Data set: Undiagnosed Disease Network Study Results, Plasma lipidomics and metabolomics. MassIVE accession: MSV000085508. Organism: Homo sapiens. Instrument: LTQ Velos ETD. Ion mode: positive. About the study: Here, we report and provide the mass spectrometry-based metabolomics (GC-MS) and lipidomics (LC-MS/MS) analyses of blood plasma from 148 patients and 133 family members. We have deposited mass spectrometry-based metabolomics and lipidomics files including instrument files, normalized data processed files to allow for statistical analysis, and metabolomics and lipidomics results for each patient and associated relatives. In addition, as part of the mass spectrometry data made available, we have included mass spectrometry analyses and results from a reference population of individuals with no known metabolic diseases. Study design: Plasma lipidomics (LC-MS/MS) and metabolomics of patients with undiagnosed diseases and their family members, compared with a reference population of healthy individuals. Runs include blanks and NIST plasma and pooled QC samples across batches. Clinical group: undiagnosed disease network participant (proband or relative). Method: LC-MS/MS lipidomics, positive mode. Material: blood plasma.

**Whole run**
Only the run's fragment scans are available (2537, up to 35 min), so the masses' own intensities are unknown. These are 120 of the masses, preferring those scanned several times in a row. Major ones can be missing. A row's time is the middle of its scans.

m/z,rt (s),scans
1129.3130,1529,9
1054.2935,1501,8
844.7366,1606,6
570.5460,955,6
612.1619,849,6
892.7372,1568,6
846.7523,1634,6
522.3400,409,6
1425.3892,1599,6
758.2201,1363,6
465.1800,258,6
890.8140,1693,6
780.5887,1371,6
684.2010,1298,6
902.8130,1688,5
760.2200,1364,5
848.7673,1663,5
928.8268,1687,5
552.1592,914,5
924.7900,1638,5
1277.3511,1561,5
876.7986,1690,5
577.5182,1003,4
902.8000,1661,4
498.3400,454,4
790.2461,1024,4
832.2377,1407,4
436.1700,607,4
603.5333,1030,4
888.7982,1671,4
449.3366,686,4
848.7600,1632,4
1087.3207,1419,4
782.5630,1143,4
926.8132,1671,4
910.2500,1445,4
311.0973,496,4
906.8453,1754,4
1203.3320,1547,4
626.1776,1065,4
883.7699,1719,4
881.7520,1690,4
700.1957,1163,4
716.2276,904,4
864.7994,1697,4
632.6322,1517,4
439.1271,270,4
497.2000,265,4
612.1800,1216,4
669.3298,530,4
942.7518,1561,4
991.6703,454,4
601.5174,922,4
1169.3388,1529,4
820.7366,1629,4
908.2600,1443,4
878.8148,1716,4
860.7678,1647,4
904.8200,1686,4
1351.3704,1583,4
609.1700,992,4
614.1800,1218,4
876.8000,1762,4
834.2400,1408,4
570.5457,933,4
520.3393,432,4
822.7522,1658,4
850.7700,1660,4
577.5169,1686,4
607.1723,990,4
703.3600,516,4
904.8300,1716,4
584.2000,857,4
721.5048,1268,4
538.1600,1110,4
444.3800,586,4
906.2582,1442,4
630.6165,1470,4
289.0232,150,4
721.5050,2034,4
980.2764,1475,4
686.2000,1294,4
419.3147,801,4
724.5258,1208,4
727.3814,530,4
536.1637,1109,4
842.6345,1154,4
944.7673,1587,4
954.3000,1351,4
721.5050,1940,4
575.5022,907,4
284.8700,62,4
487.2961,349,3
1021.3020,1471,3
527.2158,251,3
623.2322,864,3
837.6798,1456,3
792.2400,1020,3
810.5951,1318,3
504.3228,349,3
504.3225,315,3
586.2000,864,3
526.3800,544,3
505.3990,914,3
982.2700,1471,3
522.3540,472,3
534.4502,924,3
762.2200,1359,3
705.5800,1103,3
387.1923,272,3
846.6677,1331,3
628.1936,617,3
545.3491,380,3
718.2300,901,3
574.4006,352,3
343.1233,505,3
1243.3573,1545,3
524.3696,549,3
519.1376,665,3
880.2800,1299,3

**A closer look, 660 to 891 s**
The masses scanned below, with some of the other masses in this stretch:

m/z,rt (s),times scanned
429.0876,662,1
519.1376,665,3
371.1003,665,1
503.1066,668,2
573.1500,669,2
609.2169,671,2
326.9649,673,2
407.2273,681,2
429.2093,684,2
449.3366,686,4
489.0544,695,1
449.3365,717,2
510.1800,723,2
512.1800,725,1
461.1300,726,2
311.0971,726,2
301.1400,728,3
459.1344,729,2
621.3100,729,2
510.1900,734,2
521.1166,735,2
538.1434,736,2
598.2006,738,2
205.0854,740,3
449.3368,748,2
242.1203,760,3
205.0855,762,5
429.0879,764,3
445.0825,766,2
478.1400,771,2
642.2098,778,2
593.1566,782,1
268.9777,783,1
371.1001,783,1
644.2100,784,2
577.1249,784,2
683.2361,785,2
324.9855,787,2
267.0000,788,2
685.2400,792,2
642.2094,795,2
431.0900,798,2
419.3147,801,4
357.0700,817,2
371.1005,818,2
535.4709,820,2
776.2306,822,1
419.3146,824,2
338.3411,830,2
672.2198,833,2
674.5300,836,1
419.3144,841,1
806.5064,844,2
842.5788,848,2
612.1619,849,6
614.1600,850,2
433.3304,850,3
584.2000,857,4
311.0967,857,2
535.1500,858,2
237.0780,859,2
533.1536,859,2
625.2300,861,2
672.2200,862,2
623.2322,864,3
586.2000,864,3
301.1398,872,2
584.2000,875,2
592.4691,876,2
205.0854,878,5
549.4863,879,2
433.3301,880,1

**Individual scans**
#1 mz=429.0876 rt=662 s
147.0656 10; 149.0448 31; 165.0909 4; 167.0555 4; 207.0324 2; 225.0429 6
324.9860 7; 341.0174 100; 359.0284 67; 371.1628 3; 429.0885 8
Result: Likely siloxane background ion. (p = 0.95)

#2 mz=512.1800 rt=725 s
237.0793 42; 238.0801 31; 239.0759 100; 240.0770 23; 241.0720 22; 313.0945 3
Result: No confident formula. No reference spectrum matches.

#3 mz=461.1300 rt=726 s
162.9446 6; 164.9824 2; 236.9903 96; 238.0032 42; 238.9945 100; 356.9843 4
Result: Candidate ion formulas, none certain: C21H25N4O4S2+ 0.30. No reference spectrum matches.

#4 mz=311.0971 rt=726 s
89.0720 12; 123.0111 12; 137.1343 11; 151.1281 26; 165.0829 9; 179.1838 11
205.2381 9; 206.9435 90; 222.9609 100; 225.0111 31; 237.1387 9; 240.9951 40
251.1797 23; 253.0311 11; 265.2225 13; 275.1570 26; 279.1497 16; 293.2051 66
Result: Likely siloxane background ion. This scan alone may not settle the call. (p = 0.93)

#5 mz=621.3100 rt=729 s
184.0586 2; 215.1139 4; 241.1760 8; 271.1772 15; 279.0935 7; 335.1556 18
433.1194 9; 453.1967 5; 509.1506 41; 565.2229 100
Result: Composition C33H51O7P2+; not identified further. This scan alone may not settle the call. Some main peaks are unassigned, so the spectrum may be mixed.

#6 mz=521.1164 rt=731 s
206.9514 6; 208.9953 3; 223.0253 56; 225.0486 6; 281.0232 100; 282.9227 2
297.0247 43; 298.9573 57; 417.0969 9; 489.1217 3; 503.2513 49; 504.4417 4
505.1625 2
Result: Ion formula probably C26H26BrN4O3+. (p = 0.51).
Peaks:
- 417.0969 = C24H22BrN2+

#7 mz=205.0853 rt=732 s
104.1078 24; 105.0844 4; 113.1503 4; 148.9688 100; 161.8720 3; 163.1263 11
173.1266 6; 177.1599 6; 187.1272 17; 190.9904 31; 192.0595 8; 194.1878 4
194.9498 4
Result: Ion formula probably C12H13O3+. This scan alone may not settle the call. Some main peaks are unassigned, so the spectrum may be mixed.

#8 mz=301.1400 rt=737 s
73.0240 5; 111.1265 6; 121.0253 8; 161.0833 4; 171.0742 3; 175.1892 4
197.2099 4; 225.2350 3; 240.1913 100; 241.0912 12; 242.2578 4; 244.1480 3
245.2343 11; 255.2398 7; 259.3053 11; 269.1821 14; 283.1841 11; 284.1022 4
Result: Composition C16H22NaO4+; not identified further. Another ion of the same compound would help confirm this.

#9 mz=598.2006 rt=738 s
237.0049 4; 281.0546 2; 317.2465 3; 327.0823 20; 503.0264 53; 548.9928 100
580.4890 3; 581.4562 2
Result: Likely siloxane background ion. This scan alone may not settle the call. (p = 0.93)

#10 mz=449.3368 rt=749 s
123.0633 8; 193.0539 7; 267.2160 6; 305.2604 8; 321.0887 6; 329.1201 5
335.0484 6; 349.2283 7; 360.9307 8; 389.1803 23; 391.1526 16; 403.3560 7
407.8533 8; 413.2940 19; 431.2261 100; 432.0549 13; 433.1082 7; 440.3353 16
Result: Ion formula probably C26H45N2O4+. This scan alone may not settle the call. Some main peaks are unassigned, so the spectrum may be mixed.

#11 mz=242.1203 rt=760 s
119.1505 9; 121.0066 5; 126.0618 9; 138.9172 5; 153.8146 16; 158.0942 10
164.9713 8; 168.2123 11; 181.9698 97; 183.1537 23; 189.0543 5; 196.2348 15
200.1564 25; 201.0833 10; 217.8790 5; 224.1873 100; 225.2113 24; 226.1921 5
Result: Ion formula probably C12H20NO2S+. This scan alone may not settle the call. Some main peaks are unassigned, so the spectrum may be mixed.

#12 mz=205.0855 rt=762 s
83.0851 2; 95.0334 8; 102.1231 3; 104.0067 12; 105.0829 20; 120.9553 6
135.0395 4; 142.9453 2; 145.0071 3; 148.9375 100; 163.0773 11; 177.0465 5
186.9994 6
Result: Ion formula probably C12H13O3+. This scan alone may not settle the call. Some main peaks are unassigned, so the spectrum may be mixed.

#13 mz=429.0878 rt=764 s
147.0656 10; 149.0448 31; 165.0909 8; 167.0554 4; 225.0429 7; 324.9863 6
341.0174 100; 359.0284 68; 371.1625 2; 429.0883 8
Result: Likely siloxane background ion. (p = 0.95)

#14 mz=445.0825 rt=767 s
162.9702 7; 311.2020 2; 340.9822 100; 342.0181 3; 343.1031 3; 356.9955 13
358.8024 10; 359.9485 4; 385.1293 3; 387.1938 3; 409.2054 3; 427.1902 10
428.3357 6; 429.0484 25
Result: Likely siloxane background ion. This scan alone may not settle the call. (p = 0.93)

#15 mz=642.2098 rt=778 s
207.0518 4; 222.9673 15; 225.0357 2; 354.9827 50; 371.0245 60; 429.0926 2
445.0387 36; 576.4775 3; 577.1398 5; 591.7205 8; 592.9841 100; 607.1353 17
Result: Likely siloxane background ion. This scan alone may not settle the call. (p = 0.93)

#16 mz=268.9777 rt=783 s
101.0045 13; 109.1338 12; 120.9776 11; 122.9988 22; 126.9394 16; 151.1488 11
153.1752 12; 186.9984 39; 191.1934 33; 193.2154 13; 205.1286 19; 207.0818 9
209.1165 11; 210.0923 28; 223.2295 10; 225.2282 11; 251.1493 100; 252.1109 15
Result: Likely inorganic or metal-containing ion. This scan alone may not settle the call. (p = 0.78)

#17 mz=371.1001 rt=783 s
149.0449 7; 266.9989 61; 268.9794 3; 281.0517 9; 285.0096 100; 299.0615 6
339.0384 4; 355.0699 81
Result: Likely siloxane background ion. This scan alone may not settle the call. (p = 0.93)

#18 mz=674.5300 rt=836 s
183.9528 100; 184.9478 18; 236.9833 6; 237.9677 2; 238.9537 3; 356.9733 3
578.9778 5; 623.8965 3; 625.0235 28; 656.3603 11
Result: Likely inorganic or metal-containing ion. (p = 0.65)

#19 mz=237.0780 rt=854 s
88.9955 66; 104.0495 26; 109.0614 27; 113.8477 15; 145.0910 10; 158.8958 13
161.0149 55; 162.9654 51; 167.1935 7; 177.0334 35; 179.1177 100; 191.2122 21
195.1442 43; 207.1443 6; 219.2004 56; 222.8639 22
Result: Ion formula probably C12H14ClN2O+. This scan alone may not settle the call. Some main peaks are unassigned, so the spectrum may be mixed.

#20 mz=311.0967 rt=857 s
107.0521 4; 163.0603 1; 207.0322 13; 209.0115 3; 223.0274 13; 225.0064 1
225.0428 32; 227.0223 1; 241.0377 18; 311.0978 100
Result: Likely siloxane background ion. (p = 0.95)

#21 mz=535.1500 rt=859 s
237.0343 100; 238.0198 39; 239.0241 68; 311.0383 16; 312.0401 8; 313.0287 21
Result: Candidate ion formulas, none certain: C19H27N4O14+ 0.09. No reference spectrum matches.

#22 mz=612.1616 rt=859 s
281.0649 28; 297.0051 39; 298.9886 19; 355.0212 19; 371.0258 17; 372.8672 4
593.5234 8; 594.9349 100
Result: Likely siloxane background ion. This scan alone may not settle the call. (p = 0.93)

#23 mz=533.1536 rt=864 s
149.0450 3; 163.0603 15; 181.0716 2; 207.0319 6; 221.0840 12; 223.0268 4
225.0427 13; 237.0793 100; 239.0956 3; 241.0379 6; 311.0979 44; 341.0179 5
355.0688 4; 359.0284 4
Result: Candidate ion formulas, none certain: C20H29N4O11S+ 0.28. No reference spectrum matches.

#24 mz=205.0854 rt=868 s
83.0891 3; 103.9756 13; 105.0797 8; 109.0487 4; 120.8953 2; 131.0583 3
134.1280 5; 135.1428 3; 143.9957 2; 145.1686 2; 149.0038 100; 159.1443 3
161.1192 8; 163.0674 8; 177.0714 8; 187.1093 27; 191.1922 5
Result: Ion formula probably C12H13O3+. This scan alone may not settle the call. Some main peaks are unassigned, so the spectrum may be mixed.

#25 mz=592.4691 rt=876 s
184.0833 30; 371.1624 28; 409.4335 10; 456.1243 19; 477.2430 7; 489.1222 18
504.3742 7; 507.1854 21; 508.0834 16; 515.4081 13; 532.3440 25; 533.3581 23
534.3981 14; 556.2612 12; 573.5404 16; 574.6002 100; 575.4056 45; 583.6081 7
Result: Composition C32H67NO6P+; not identified further. This scan alone may not settle the call. Some main peaks are unassigned, so the spectrum may be mixed.

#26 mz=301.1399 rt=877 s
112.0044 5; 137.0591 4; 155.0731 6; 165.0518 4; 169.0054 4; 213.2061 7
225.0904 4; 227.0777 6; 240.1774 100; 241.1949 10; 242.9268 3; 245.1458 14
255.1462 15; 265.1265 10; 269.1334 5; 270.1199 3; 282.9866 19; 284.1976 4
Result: Composition C16H22NaO4+; not identified further. Another ion of the same compound would help confirm this.

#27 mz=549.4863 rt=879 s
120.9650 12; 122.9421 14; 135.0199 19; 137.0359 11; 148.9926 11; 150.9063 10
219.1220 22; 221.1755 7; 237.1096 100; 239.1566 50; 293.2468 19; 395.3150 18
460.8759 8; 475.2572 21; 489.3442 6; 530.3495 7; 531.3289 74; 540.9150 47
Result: Composition C35H65O4+; not identified further. This scan alone may not settle the call. Some main peaks are unassigned, so the spectrum may be mixed.

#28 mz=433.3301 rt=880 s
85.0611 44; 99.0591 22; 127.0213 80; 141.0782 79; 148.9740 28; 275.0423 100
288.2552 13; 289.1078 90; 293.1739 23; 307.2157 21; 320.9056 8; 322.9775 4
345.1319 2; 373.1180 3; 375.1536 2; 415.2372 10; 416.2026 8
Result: Ion formula probably C27H45O4+. This scan alone may not settle the call. Some main peaks are unassigned, so the spectrum may be mixed.

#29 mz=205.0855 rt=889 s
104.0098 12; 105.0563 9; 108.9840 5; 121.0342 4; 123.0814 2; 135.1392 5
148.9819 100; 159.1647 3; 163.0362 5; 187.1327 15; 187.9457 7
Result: Ion formula probably C12H13O3+. This scan alone may not settle the call. Some main peaks are unassigned, so the spectrum may be mixed.

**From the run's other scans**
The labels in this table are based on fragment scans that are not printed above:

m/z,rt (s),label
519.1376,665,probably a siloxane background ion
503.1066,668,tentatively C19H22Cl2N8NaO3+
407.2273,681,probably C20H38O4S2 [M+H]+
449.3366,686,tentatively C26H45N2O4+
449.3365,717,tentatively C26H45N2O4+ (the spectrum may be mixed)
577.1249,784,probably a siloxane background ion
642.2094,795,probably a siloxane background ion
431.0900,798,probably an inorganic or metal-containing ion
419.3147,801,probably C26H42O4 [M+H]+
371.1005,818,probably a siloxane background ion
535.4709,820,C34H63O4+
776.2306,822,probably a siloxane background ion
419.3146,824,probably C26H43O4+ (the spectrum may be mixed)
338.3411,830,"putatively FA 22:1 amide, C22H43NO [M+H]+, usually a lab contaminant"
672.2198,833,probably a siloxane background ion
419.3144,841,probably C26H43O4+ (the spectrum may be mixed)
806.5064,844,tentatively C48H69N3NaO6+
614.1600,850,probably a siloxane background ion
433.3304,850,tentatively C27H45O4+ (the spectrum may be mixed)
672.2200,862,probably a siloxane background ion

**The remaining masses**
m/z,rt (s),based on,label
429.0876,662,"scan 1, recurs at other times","probably a siloxane background ion (perhaps background, or a peak's tail)"
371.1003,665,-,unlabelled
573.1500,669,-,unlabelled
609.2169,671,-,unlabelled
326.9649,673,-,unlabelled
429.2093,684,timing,probably [M+Na]+ of the molecule that gives 407.2273 (C20H38O4S2)
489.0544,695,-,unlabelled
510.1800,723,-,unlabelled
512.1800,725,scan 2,unlabelled
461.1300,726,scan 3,unlabelled
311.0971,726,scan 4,probably a siloxane background ion
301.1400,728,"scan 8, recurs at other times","probably C16H22NaO4+ (perhaps background, or a peak's tail)"
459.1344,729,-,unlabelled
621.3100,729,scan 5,probably C33H51O7P2+ (the spectrum may be mixed)
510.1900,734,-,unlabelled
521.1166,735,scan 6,tentatively C26H26BrN4O3+
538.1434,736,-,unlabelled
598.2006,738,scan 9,probably a siloxane background ion
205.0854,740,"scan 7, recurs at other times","tentatively C12H13O3+ (the spectrum may be mixed) (perhaps background, or a peak's tail)"
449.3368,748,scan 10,tentatively C26H45N2O4+ (the spectrum may be mixed)
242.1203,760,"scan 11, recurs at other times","tentatively C12H20NO2S+ (the spectrum may be mixed) (perhaps background, or a peak's tail)"
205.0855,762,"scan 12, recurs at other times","tentatively C12H13O3+ (the spectrum may be mixed) (perhaps background, or a peak's tail)"
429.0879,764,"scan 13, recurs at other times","probably a siloxane background ion (perhaps background, or a peak's tail)"
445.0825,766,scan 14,probably a siloxane background ion
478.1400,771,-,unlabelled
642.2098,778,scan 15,probably a siloxane background ion
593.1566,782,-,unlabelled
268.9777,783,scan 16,probably an inorganic or metal-containing ion
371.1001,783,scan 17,probably a siloxane background ion
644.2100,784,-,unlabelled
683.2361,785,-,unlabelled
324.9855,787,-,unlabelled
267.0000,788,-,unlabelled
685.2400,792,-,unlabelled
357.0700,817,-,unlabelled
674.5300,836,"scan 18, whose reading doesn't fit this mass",unlabelled
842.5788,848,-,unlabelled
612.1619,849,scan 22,probably a siloxane background ion
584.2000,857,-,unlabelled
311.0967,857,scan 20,probably a siloxane background ion
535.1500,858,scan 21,unlabelled
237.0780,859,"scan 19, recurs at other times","tentatively C12H14ClN2O+ (the spectrum may be mixed) (perhaps background, or a peak's tail)"
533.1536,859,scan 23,unlabelled
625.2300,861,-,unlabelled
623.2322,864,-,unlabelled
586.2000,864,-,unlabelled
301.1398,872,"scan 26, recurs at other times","probably C16H22NaO4+ (perhaps background, or a peak's tail)"
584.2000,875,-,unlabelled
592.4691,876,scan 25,probably C32H67NO6P+ (the spectrum may be mixed)
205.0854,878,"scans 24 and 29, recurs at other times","tentatively C12H13O3+ (the spectrum may be mixed) (perhaps background, or a peak's tail)"
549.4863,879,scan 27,probably C35H65O4+ (the spectrum may be mixed)
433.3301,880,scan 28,tentatively C27H45O4+ (the spectrum may be mixed)

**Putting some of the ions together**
- At 681 s, 2 masses probably come from one molecule, C20H38O4S2: 407.2273 [M+H]+ and 429.2093 [M+Na]+.